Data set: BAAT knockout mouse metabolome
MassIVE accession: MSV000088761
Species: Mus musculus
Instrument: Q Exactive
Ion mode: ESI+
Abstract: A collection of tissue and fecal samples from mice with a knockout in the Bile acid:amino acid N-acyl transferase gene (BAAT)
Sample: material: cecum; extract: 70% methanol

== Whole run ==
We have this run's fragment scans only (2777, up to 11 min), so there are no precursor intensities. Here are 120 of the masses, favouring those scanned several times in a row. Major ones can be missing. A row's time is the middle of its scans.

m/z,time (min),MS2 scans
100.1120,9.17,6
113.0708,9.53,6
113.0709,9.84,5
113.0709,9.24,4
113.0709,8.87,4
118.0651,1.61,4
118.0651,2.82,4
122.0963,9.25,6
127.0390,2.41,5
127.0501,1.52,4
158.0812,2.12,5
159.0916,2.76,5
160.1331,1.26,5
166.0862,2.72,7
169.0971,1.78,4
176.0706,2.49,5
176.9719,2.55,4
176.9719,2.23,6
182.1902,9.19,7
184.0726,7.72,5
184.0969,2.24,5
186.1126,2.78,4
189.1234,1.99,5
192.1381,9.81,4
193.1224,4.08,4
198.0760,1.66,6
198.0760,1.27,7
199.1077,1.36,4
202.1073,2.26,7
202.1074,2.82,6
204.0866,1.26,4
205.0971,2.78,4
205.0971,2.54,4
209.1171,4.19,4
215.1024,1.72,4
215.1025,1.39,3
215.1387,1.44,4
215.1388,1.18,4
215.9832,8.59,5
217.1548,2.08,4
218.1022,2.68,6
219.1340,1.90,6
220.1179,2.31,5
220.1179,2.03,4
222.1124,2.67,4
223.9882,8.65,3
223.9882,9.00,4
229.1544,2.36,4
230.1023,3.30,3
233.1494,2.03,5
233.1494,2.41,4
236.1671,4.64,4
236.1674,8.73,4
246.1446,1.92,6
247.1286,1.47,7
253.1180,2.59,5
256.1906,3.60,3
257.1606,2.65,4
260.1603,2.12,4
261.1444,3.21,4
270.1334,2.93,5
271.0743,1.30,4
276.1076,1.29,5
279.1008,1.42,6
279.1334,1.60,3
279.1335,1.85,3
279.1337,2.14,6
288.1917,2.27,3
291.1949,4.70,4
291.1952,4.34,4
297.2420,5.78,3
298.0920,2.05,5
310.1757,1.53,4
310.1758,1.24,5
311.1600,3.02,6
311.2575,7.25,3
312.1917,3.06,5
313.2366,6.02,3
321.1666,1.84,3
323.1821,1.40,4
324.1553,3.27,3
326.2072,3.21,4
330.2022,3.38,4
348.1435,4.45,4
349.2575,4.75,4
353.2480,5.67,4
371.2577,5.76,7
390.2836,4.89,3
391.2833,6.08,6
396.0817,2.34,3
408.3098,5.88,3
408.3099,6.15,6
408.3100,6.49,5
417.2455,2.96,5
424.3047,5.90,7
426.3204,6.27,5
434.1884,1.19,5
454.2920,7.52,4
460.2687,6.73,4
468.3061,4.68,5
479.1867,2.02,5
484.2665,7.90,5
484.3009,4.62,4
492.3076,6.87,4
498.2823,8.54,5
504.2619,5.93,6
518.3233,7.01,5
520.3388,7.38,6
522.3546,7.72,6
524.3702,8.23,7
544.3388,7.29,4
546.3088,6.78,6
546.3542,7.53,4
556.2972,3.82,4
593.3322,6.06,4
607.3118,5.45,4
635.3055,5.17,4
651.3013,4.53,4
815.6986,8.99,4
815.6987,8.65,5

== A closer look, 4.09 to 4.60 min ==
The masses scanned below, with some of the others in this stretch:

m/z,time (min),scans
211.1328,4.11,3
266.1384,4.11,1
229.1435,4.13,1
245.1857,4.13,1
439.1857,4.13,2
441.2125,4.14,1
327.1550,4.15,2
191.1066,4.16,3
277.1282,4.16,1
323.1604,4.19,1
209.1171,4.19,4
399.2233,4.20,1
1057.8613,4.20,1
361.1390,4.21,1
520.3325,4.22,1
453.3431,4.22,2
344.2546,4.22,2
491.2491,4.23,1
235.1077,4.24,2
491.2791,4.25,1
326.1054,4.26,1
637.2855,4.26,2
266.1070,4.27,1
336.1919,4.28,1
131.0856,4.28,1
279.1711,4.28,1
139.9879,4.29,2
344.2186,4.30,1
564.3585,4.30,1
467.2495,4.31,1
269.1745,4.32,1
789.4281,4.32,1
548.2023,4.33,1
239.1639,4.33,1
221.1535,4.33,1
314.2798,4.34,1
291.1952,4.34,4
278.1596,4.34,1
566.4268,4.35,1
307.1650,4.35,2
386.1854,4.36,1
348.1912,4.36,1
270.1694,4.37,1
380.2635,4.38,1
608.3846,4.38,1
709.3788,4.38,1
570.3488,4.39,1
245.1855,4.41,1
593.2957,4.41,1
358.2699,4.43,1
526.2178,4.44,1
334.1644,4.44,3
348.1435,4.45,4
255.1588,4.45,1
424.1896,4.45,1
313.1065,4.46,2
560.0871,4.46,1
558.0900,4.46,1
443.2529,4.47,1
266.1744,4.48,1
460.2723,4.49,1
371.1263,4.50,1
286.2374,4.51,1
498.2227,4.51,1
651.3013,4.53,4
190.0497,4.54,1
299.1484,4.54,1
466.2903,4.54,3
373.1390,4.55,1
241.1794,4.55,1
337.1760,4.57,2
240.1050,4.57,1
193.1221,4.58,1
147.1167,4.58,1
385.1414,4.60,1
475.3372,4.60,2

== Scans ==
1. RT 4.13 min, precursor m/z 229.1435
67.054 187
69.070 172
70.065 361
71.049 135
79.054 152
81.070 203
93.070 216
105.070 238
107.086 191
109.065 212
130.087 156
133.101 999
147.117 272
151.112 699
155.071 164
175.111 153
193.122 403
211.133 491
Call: Losses from the precursor: H2O to 211.133, 2 H2O to 193.122, 3 H2O to 175.111. Low-mass fragments fit 155.071 C8H11O3+, 151.112 C10H15O+, 109.065 C7H9O+, 107.086 C8H11+, 93.070 C7H9+, 81.070 C6H9+, 79.054 C6H7+, 71.049 C4H7O+, 70.065 C4H8N+, 69.070 C5H9+, 67.054 C5H7+.

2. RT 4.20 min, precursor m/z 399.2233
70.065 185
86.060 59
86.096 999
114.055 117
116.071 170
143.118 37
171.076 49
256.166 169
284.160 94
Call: Ion C18H31N4O6+, likely [M+H]+ of C18H30N4O6; structure open. (p = 0.99).
Peak assignments:
  284.160: C13H22N3O4+ loss of C5H9NO2
  256.166: C12H22N3O3+ loss of C6H9NO3
  171.076: C7H11N2O3+
  116.071: C5H10NO2+
  114.055: C5H8NO2+
  86.096: C5H12N+
  86.060: C4H8NO+
  70.065: C4H8N+

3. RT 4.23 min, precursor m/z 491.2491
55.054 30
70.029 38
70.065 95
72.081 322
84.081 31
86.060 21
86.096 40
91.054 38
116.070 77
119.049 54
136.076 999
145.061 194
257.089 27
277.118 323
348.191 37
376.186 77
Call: Ion C24H35N4O7+, likely [M+H]+ of C24H34N4O7; structure open. (p = 0.99).
Peak assignments:
  376.186: C19H26N3O5+ loss of C5H9NO2
  277.118: C14H17N2O4+
  145.061: C5H9N2O3+
  136.076: C8H10NO+
  119.049: C8H7O+
  116.070: C5H10NO2+
  72.081: C4H10N+
  70.065: C4H8N+
Ranked candidates for C24H34N4O7 [M+H]+:
  CC(=O)NC(C)C(=O)NC(Cc1ccc(O)cc1)C(=O)NC(C(=O)N1CCCC1C(=O)O)C(C)C (in silico) 22%
  something else 78%

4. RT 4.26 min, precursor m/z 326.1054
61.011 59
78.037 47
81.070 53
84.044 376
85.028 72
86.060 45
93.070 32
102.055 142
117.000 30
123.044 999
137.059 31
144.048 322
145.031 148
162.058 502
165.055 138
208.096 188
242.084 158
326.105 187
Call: Level 4: C15H20NO5S+.
Peak assignments:
  326.105: C15H20NO5S+ (precursor)
  242.084: C11H16NO3S+ loss of C4H4O2
  208.096: C11H14NO3+ loss of C4H6O2S
  165.055: C9H9O3+ loss of C6H11NO2S
  162.058: C6H12NO2S+ loss of C9H8O3
  145.031: C6H9O2S+ loss of C9H11NO3
  144.048: C6H10NOS+ loss of C9H10O4
  123.044: C7H7O2+
  102.055: C4H8NO2+
  86.060: C4H8NO+
  85.028: C4H5O2+
  84.044: C4H6NO+
  81.070: C6H9+
  78.037: C2H8NS+
  61.011: C2H5S+

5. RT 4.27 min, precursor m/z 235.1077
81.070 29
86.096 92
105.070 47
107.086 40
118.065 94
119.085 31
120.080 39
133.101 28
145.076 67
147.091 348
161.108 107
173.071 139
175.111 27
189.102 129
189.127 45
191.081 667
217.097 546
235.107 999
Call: [M+H]+ of C12H14N2O3; best candidate, uncertain: 4-(2-hydroxyethyl)-6,7-dimethyl-1H-quinoxaline-2,3-dione, Cc1cc2[nH]c(=O)c(=O)n(CCO)c2cc1C. (p = 0.57).
Peak assignments:
  235.107: C12H15N2O3+ (precursor)
  217.097: C12H13N2O2+ loss of H2O
  191.081: C10H11N2O2+ loss of C2H4O
  189.102: C11H13N2O+ loss of CH2O2
  173.071: C10H9N2O+ loss of C2H6O2
  161.108: C10H13N2+ loss of C2H2O3
  147.091: C9H11N2+ loss of C3H4O3
  145.076: C9H9N2+ loss of C3H6O3
  133.101: C10H13+ loss of C2H2N2O3
  120.080: C8H10N+ loss of C4H5NO3
  119.085: C9H11+ loss of C3H4N2O3
  118.065: C8H8N+ loss of C4H7NO3
  107.086: C8H11+ loss of C4H4N2O3
  105.070: C8H9+ loss of C4H6N2O3
  81.070: C6H9+ loss of C6H6N2O3
Ranked candidates for C12H14N2O3 [M+H]+:
  4-(2-hydroxyethyl)-6,7-dimethyl-1H-quinoxaline-2,3-dione, Cc1cc2[nH]c(=O)c(=O)n(CCO)c2cc1C 57%
  something else 43%

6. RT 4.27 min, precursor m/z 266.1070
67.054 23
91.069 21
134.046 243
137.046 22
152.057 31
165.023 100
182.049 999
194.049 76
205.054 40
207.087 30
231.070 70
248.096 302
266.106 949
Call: [M+H]+ of C11H15N5OS, probably CSc1nc(NCC=C(C)CO)c2[nH]cnc2n1. (p = 0.79).
Peak assignments:
  266.106: C11H16N5OS+ (precursor)
  248.096: C11H14N5S+ loss of H2O
  231.070: C11H11N4S+ loss of H2O + NH3
  194.049: C7H8N5S+ (*CNc1nc(SC)nc2nc[nH]c12)
  182.049: C6H8N5S+ (*Nc1nc(SC)nc2nc[nH]c12)
  165.023: C6H5N4S+ (*c1nc(SC)nc2nc[nH]c12)
  134.046: C5H4N5+ loss of C6H12OS
Ranked candidates for C11H15N5OS [M+H]+:
  CSc1nc(NCC=C(C)CO)c2[nH]cnc2n1 79%
  something else 21%

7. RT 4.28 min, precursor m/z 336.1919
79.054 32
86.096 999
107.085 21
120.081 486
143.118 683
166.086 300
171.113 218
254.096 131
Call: Ion C17H26N3O4+, likely [M+H]+ of C17H25N3O4; structure open. (p = 0.99).
Peak assignments:
  171.113: C8H15N2O2+ loss of C9H11NO2
  166.086: C9H12NO2+ loss of C8H14N2O2
  143.118: C7H15N2O+ loss of C10H11NO3
  120.081: C8H10N+
  86.096: C5H12N+
Ranked candidates for C17H25N3O4 [M+H]+:
  Gly-Ile-Phe, CCC(C)C(NC(=O)CN)C(=O)NC(Cc1ccccc1)C(=O)O 22%
  Gly-Leu-Phe, CC(C)CC(NC(=O)CN)C(=O)NC(Cc1ccccc1)C(=O)O 19%
  something else 59%

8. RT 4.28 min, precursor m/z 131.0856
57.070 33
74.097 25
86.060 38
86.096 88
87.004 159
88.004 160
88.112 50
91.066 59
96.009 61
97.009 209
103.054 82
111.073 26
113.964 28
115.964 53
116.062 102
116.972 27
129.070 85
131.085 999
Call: Losses from the precursor: C2H4 to 103.054. Low-mass fragments fit 129.070 C10H9+, 103.054 C8H7+.

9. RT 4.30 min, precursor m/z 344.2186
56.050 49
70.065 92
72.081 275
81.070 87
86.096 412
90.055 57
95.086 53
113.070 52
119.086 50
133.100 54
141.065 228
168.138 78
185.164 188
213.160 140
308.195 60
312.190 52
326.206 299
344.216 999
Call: Ion C16H30N3O5+, likely [M+H]+ of C16H29N3O5; structure open. (p = 0.72).
Peak assignments:
  344.216: C16H30N3O5+ (precursor)
  326.206: C16H28N3O4+ loss of H2O
  312.190: C15H26N3O4+ loss of CH4O
  213.160: C11H21N2O2+ loss of C5H9NO3
  185.164: C10H21N2O+ loss of C6H9NO4
  168.138: C10H18NO+ loss of C6H12N2O4
  141.065: C6H9N2O2+
  133.100: C10H13+
  119.086: C9H11+
  113.070: C5H9N2O+
  95.086: C7H11+
  90.055: C3H8NO2+
  86.096: C5H12N+
  81.070: C6H9+
  72.081: C4H10N+
  70.065: C4H8N+
  56.050: C3H6N+

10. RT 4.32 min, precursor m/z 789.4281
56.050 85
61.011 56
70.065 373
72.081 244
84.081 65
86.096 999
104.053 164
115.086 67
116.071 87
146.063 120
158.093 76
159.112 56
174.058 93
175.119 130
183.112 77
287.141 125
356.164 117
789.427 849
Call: Tentative composition C33H61N10O10S+. (p = 0.71).
Peak assignments:
  789.427: C33H61N10O10S+ (precursor)
  175.119: C6H15N4O2+
  174.058: C7H12NO2S+
  158.093: C6H12N3O2+
  146.063: C6H12NOS+
  116.071: C5H10NO2+
  115.086: C5H11N2O+
  104.053: C4H10NS+
  86.096: C5H12N+
  84.081: C5H10N+
  72.081: C4H10N+
  70.065: C4H8N+
  61.011: C2H5S+
  56.050: C3H6N+

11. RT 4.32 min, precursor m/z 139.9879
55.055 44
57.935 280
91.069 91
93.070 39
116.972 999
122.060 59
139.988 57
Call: Likely inorganic or metal-containing ion. (p = 0.80)

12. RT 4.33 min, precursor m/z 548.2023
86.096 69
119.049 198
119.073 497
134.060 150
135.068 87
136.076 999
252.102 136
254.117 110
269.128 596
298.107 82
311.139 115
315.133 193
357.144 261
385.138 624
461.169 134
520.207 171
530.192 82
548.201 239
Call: Ion C29H30N3O8+, likely [M+H]+ of C29H29N3O8; structure open. (p = 0.97).
Peak assignments:
  548.201: C29H30N3O8+ (precursor)
  530.192: C29H28N3O7+ loss of H2O
  520.207: C28H30N3O7+ loss of CO
  461.169: C26H25N2O6+ loss of C3H5NO2
  385.138: C20H21N2O6+ loss of C9H9NO2
  357.144: C19H21N2O5+ loss of C10H9NO3
  315.133: C17H19N2O4+
  311.139: C18H19N2O3+
  298.107: C17H16NO4+
  269.128: C16H17N2O2+
  254.117: C16H16NO2+
  252.102: C16H14NO2+
  136.076: C8H10NO+
  134.060: C8H8NO+
  119.073: C8H9N+•
  119.049: C8H7O+
  86.096: C5H12N+
Ranked candidates for C29H29N3O8 [M+H]+:
  CC(=O)NC1Cc2cccc(c2)Oc2cc(ccc2O)CC(C(=O)O)NC(=O)C(Cc2ccc(O)cc2)NC1=O 26%
  CC(=O)NC1Cc2ccc(cc2)Oc2cc(ccc2O)CC(C(=O)O)N=C(O)C(Cc2ccc(O)cc2)N=C1O 19%
  CC(=O)NC1Cc2ccc(O)c(c2)Oc2ccc(cc2)CC(C(=O)O)NC(=O)C(Cc2ccc(O)cc2)NC1=O (in silico) 3%
  something else 52%

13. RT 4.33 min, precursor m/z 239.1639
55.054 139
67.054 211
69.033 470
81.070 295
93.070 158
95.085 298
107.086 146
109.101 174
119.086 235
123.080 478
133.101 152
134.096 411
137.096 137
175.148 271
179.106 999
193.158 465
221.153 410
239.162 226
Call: Losses from the precursor: H2O to 221.153, CH2O2 to 193.158, CH2O2 + H2O to 175.148. Low-mass fragments fit 137.096 C9H13O+, 133.101 C10H13+, 123.080 C8H11O+, 119.086 C9H11+, 109.101 C8H13+, 107.086 C8H11+, 95.085 C7H11+, 93.070 C7H9+, 81.070 C6H9+, 69.033 C4H5O+, 67.054 C5H7+, 55.054 C4H7+.

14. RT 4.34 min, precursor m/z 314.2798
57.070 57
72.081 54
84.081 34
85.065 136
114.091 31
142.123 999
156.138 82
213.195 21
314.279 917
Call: Ion C17H36N3O2+, likely [M+H]+ of C17H35N3O2; structure open. (p = 0.94).
Peak assignments:
  314.279: C17H36N3O2+ (precursor)
  156.138: C9H18NO+ loss of C8H18N2O
  142.123: C8H16NO+ loss of C9H20N2O
  85.065: C5H9O+
  72.081: C4H10N+
  57.070: C4H9+

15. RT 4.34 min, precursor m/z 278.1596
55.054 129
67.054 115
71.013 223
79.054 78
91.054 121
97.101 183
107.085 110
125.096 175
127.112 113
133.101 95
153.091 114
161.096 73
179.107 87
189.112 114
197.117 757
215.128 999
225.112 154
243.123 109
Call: Ion C12H24NO6+, likely [M+NH4]+ of C12H20O6; structure open. (p = 0.97).
Peak assignments:
  243.123: C12H19O5+ loss of H2O + NH3
  225.112: C12H17O4+ loss of 2 H2O + NH3
  215.128: C11H19O4+ loss of CH5NO2
  197.117: C11H17O3+
  189.112: C9H17O4+ loss of C3H7NO2
  179.107: C11H15O2+
  161.096: C11H13O+
  153.091: C9H13O2+
  133.101: C10H13+
  127.112: C8H15O+ loss of C4H9NO5
  125.096: C8H13O+ loss of C4H11NO5
  107.085: C8H11+
  97.101: C7H13+ loss of C5H11NO6
  91.054: C7H7+
  79.054: C6H7+
  71.013: C3H3O2+
  67.054: C5H7+
  55.054: C4H7+
Ranked candidates for C12H20O6 [M+NH4]+:
  O=C(O)CCCCCCCC(=O)CC(O)C(=O)O (in silico) 13%
  8-[(2S,4S)-2,4-dihydroxy-3-oxooxolan-2-yl]octanoic acid, O=C(O)CCCCCCCC1(O)OCC(O)C1=O 9%
  something else 78%

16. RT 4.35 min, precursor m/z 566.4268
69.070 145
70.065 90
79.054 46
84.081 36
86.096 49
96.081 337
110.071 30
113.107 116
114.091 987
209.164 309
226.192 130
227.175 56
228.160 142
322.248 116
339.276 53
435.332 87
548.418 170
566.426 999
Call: Tentative composition C30H56N5O5+. (p = 0.59).
Peak assignments:
  566.426: C30H56N5O5+ (precursor)
  548.418: C30H54N5O4+ loss of H2O
  435.332: C24H43N4O3+ loss of C6H13NO2
  339.276: C18H35N4O2+
  322.248: C18H32N3O2+
  228.160: C12H22NO3+
  227.175: C12H23N2O2+
  209.164: C12H21N2O+
  114.091: C6H12NO+
  113.107: C6H13N2+
  96.081: C6H10N+
  86.096: C5H12N+
  79.054: C6H7+
  70.065: C4H8N+
  69.070: C5H9+
Ranked candidates for C30H55N5O5 [M+H]+:
  O=C1CCCCCNC(=O)CCCCCNC(=O)CCCCCNC(=O)CCCCCNC(=O)CCCCCN1 48%
  something else 52%

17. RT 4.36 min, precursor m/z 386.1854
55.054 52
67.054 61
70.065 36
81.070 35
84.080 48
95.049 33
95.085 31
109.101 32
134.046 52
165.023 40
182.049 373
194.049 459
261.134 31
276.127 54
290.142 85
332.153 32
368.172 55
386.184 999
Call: Low-mass fragments fit 134.046 C5H4N5+, 109.101 C8H13+, 95.085 C7H11+, 95.049 C6H7O+, 84.080 C5H10N+, 81.070 C6H9+, 70.065 C4H8N+, 67.054 C5H7+, 55.054 C4H7+. Formula candidates: C16H28N5O4S+ 0.43.

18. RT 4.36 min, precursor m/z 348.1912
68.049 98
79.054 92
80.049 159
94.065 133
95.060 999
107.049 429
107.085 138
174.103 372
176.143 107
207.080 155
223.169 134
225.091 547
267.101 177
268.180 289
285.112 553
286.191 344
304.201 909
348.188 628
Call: Losses from the precursor: CO2 to 304.201. Formula candidates: C18H26N3O4+ 0.71. If right, neutral C18H25N3O4, [M+H]+. If C18H26N3O4+: assigned ions: 304.201 C17H26N3O2+, 286.191 C17H24N3O+, 268.180 C17H22N3+, 225.091 C15H13O2+, 223.169 C14H23O2+, 207.080 C15H11O+, 176.143 C12H18N+, 174.103 C10H12N3+, 107.085 C8H11+, 107.049 C7H7O+, 95.060 C5H7N2+, 94.065 C6H8N+, 80.049 C5H6N+, 79.054 C6H7+, 68.049 C4H6N+.

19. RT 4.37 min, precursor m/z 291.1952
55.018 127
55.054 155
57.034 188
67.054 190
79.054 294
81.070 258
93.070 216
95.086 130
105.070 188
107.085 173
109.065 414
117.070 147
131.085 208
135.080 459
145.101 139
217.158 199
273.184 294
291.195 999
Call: Losses from the precursor: H2O to 273.184. Low-mass fragments fit 145.101 C11H13+, 135.080 C9H11O+, 131.085 C10H11+, 117.070 C9H9+, 109.065 C7H9O+, 107.085 C8H11+, 105.070 C8H9+, 95.086 C7H11+, 93.070 C7H9+, 81.070 C6H9+, 79.054 C6H7+, 67.054 C5H7+, 57.034 C3H5O+, 55.054 C4H7+, 55.018 C3H3O+.

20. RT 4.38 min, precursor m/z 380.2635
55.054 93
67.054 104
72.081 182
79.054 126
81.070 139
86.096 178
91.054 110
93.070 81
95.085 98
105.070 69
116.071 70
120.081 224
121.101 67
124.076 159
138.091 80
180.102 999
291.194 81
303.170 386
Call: Tentative composition C18H38NO7+. This scan alone may not settle the call. (p = 0.76).
Peak assignments:
  291.194: C18H27O3+
  180.102: C10H14NO2+
  121.101: C9H13+
  105.070: C8H9+
  95.085: C7H11+
  93.070: C7H9+
  91.054: C7H7+
  81.070: C6H9+
  79.054: C6H7+
  67.054: C5H7+
  55.054: C4H7+

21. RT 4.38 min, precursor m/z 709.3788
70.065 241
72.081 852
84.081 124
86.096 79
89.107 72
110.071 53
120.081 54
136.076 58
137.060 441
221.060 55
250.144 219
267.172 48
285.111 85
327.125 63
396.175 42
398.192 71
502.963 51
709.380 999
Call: Low-mass fragments fit 136.076 C8H10NO+, 120.081 C8H10N+, 110.071 C5H8N3+, 89.107 C4H13N2+, 86.096 C5H12N+, 84.081 C5H10N+, 72.081 C4H10N+, 70.065 C4H8N+.

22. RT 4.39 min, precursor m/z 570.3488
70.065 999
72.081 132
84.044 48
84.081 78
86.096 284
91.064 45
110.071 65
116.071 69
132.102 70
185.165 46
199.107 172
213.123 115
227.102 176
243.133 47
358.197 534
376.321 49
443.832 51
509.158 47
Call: Ion C27H48N5O8+, likely [M+H]+ of C27H47N5O8; structure open. (p = 0.97). Class: Polypeptides.
Peak assignments:
  376.321: C24H42NO2+ loss of C3H6N4O6
  358.197: C16H28N3O6+
  243.133: C11H19N2O4+
  227.102: C10H15N2O4+
  213.123: C10H17N2O3+
  199.107: C9H15N2O3+
  185.165: C10H21N2O+
  132.102: C6H14NO2+
  116.071: C5H10NO2+
  110.071: C5H8N3+
  86.096: C5H12N+
  84.081: C5H10N+
  84.044: C4H6NO+
  72.081: C4H10N+
  70.065: C4H8N+

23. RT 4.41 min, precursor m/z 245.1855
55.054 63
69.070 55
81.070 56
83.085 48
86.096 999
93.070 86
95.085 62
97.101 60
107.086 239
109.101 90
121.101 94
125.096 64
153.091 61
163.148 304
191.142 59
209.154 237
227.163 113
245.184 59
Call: [M+H]+ of C12H24N2O3; a weak lead is H-Leu-Ile-OH, CCC(C)C(NC(=O)C(N)CC(C)C)C(=O)O or something close to it. (p = 0.55).
Peak assignments:
  245.184: C12H25N2O3+ (precursor)
  153.091: C9H13O2+
  125.096: C8H13O+ loss of C4H12N2O2
  121.101: C9H13+
  109.101: C8H13+ loss of C4H12N2O3
  107.086: C8H11+
  97.101: C7H13+ loss of C5H12N2O3
  95.085: C7H11+ loss of C5H14N2O3
  93.070: C7H9+
  86.096: C5H12N+ loss of C7H13NO3
  83.085: C6H11+ loss of C6H14N2O3
  81.070: C6H9+ loss of C6H16N2O3
  69.070: C5H9+ loss of C7H16N2O3
  55.054: C4H7+ loss of C8H18N2O3

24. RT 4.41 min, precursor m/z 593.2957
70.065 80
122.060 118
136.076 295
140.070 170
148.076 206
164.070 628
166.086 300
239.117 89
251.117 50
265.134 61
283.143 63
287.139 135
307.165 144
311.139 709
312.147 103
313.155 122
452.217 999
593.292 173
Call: Ion C32H41N4O7+, likely [M+H]+ of C32H40N4O7; structure open. (p = 0.85). Class: Tetrapyrroles and derivatives.
Peak assignments:
  593.292: C32H41N4O7+ (precursor)
  452.217: C25H30N3O5+ loss of C7H11NO2
  313.155: C18H21N2O3+
  312.147: C18H20N2O3+•
  311.139: C18H19N2O3+
  307.165: C16H23N2O4+
  287.139: C16H19N2O3+
  283.143: C17H19N2O2+
  265.134: C17H17N2O+
  251.117: C16H15N2O+
  239.117: C15H15N2O+
  166.086: C9H12NO2+
  164.070: C9H10NO2+
  148.076: C9H10NO+
  140.070: C7H10NO2+
  136.076: C8H10NO+
  122.060: C7H8NO+
  70.065: C4H8N+

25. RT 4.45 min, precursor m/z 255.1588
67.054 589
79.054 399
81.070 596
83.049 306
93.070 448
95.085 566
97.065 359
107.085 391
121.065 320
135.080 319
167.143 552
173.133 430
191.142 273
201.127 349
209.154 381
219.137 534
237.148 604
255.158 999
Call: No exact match. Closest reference: FA 18:2;O3 ([M+H-H2O]+ 311.2217), shifted by -56.0626 (-C4H8). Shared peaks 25, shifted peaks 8. That gives C14H23O4+. The scaffold is a hypothesis.
Peak assignments:
  255.158: C14H23O4+ (precursor)
  237.148: C14H21O3+ loss of H2O
  219.137: C14H19O2+ loss of 2 H2O
  201.127: C14H17O+ loss of 3 H2O
  173.133: C13H17+
  135.080: C9H11O+ loss of C5H12O3
  121.065: C8H9O+ loss of C6H14O3
  107.085: C8H11+ loss of C6H12O4
  97.065: C6H9O+ loss of C8H14O3
  95.085: C7H11+ loss of C7H12O4
  93.070: C7H9+ loss of C7H14O4
  83.049: C5H7O+ loss of C9H16O3
  81.070: C6H9+ loss of C8H14O4
  79.054: C6H7+ loss of C8H16O4
  67.054: C5H7+ loss of C9H16O4

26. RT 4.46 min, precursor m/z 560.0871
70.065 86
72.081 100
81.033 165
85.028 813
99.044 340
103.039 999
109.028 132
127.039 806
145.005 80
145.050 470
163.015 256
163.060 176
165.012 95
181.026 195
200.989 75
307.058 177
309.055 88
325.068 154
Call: Low-mass fragments fit 145.050 C6H9O4+, 127.039 C6H7O3+, 109.028 C6H5O2+, 103.039 C4H7O3+, 99.044 C5H7O2+, 85.028 C4H5O2+, 81.033 C5H5O+, 72.081 C4H10N+, 70.065 C4H8N+.

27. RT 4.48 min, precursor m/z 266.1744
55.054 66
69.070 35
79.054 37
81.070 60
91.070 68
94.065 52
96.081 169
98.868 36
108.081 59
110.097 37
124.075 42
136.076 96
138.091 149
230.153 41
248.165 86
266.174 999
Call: Composition C15H24NO3+; not identified further. (p = 0.99).
Peak assignments:
  266.174: C15H24NO3+ (precursor)
  248.165: C15H22NO2+ loss of H2O
  230.153: C15H20NO+ loss of 2 H2O
  138.091: C8H12NO+ loss of C7H12O2
  136.076: C8H10NO+ loss of C7H14O2
  124.075: C7H10NO+ loss of C8H14O2
  110.097: C7H12N+ loss of C8H12O3
  108.081: C7H10N+ loss of C8H14O3
  96.081: C6H10N+ loss of C9H14O3
  94.065: C6H8N+ loss of C9H16O3
  81.070: C6H9+ loss of C9H15NO3
  79.054: C6H7+ loss of C9H17NO3
  69.070: C5H9+ loss of C10H15NO3
  55.054: C4H7+

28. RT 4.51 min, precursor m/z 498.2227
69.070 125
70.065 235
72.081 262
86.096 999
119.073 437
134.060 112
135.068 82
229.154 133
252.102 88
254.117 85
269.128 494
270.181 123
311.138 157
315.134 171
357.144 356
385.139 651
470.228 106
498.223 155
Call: Ion C26H32N3O7+, likely [M+H]+ of C26H31N3O7; structure open. (p = 0.97).
Peak assignments:
  498.223: C26H32N3O7+ (precursor)
  470.228: C25H32N3O6+ loss of CO
  385.139: C20H21N2O6+ loss of C6H11NO
  357.144: C19H21N2O5+ loss of C7H11NO2
  315.134: C17H19N2O4+ loss of C9H13NO3
  311.138: C18H19N2O3+ loss of C8H13NO4
  270.181: C13H24N3O3+
  269.128: C16H17N2O2+
  254.117: C16H16NO2+
  252.102: C16H14NO2+
  229.154: C11H21N2O3+
  134.060: C8H8NO+
  119.073: C8H9N+•
  86.096: C5H12N+
  72.081: C4H10N+
  70.065: C4H8N+
  69.070: C5H9+
Ranked candidates for C26H31N3O7 [M+H]+:
  CC(=O)NC1Cc2ccc(O)c(c2)Oc2ccc(cc2)CC(C(=O)O)NC(=O)C(CC(C)C)NC1=O (in silico) 7%
  CCC(C)C1NC(=O)C(NC(C)=O)Cc2ccc(O)c(c2)Oc2ccc(cc2)CC(C(=O)O)NC1=O (in silico) 3%
  something else 90%

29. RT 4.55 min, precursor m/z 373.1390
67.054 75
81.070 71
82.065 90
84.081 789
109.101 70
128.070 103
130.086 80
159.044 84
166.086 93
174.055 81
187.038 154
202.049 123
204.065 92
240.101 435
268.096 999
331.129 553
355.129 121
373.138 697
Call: Tentative composition C19H21N2O6+. (p = 0.69).
Peak assignments:
  373.138: C19H21N2O6+ (precursor)
  355.129: C19H19N2O5+ loss of H2O
  331.129: C17H19N2O5+ loss of C2H2O
  268.096: C16H14NO3+ loss of C3H7NO3
  240.101: C15H14NO2+ loss of C4H7NO4
  204.065: C11H10NO3+ loss of C8H11NO3
  202.049: C11H8NO3+ loss of C8H13NO3
  187.038: C11H7O3+ loss of C8H14N2O3
  174.055: C10H8NO2+ loss of C9H13NO4
  166.086: C9H12NO2+
  159.044: C10H7O2+
  130.086: C6H12NO2+
  128.070: C6H10NO2+
  109.101: C8H13+
  84.081: C5H10N+
  82.065: C5H8N+
  81.070: C6H9+
  67.054: C5H7+

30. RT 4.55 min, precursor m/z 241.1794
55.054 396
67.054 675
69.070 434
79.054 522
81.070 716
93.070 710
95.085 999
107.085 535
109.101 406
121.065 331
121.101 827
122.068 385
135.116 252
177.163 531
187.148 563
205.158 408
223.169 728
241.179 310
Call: Composition C14H25O3+; not identified further. (p = 1.00).
Peak assignments:
  241.179: C14H25O3+ (precursor)
  223.169: C14H23O2+ loss of H2O
  205.158: C14H21O+ loss of 2 H2O
  187.148: C14H19+ loss of 3 H2O
  177.163: C13H21+ loss of CH2O2 + H2O
  135.116: C10H15+ loss of C4H10O3
  121.101: C9H13+ loss of C5H12O3
  121.065: C8H9O+
  109.101: C8H13+ loss of C6H12O3
  107.085: C8H11+ loss of C6H14O3
  95.085: C7H11+ loss of C7H14O3
  93.070: C7H9+ loss of C7H16O3
  81.070: C6H9+ loss of C8H16O3
  79.054: C6H7+ loss of C8H18O3
  69.070: C5H9+ loss of C9H16O3
  67.054: C5H7+ loss of C9H18O3
  55.054: C4H7+ loss of C10H18O3

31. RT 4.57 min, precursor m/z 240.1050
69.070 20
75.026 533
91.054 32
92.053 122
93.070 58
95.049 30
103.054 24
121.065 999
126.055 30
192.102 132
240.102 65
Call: Composition C12H18NO2S+; not identified further. (p = 0.92).
Peak assignments:
  240.102: C12H18NO2S+ (precursor)
  192.102: C11H14NO2+ loss of CH4S
  121.065: C8H9O+ loss of C4H9NOS
  93.070: C7H9+ loss of C5H9NO2S
  92.053: C3H10NS+ loss of C9H8O2
  75.026: C3H7S+ loss of C9H11NO2

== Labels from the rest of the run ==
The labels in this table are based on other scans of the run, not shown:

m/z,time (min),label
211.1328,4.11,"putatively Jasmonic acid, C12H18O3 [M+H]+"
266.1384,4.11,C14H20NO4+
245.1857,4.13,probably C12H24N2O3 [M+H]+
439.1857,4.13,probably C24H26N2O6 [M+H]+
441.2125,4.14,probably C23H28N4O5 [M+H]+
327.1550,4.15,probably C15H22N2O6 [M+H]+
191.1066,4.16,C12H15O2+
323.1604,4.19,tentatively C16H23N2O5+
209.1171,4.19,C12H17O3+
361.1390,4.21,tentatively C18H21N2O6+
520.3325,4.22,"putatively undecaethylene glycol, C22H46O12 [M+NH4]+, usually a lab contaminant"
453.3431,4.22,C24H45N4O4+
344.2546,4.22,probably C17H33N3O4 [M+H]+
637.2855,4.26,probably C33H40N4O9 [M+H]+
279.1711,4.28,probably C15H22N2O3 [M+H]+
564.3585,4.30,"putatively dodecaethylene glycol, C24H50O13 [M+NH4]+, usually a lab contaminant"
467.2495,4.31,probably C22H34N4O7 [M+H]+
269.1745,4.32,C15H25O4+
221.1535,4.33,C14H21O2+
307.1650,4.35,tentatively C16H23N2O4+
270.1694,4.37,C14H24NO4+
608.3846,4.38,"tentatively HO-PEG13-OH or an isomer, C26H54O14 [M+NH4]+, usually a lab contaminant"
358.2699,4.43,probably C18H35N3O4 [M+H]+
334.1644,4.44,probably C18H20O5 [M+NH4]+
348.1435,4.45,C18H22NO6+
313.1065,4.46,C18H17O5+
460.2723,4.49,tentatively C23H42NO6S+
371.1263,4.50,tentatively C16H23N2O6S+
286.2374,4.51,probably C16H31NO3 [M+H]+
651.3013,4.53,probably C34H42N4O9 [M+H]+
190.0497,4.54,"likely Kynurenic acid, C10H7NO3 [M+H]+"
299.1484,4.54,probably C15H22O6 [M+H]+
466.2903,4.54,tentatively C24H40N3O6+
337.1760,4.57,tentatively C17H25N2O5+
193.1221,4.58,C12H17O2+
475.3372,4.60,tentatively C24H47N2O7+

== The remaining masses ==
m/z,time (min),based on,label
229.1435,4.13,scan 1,unknown
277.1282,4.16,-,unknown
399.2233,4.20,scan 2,probably C18H30N4O6 [M+H]+
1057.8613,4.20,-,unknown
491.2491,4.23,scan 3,probably C24H34N4O7 [M+H]+
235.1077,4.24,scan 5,"tentatively 4-(2-hydroxyethyl)-6,7-dimethyl-1H-quinoxaline-2,3-dione, C12H14N2O3 [M+H]+"
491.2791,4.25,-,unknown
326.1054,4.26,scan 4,C15H20NO5S+
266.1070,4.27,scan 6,"likely CSc1nc(NCC=C(C)CO)c2[nH]cnc2n1, C11H15N5OS [M+H]+"
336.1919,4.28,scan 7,probably C17H25N3O4 [M+H]+
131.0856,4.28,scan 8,unknown
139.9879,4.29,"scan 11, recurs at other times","probably an inorganic or metal-containing ion (perhaps background, or a peak's tail)"
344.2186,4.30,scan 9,probably C16H29N3O5 [M+H]+
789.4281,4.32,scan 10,tentatively C33H61N10O10S+
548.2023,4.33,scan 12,probably C29H29N3O8 [M+H]+
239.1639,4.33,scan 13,unknown
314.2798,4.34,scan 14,probably C17H35N3O2 [M+H]+
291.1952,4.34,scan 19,unknown
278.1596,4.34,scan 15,probably C12H20O6 [M+NH4]+
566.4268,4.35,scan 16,tentatively C30H56N5O5+
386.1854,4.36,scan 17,unknown
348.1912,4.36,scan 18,unknown
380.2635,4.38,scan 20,tentatively C18H38NO7+
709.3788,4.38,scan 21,unknown
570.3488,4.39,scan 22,probably C27H47N5O8 [M+H]+
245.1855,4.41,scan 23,"tentatively H-Leu-Ile-OH or an isomer, C12H24N2O3 [M+H]+"
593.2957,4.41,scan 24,probably C32H40N4O7 [M+H]+
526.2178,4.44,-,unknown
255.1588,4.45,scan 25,C14H23O4+
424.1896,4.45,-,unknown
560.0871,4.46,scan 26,unknown
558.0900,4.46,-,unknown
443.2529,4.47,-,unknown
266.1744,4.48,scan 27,C15H24NO3+
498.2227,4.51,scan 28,probably C26H31N3O7 [M+H]+
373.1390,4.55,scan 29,tentatively C19H21N2O6+
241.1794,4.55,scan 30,C14H25O3+
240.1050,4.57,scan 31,C12H18NO2S+
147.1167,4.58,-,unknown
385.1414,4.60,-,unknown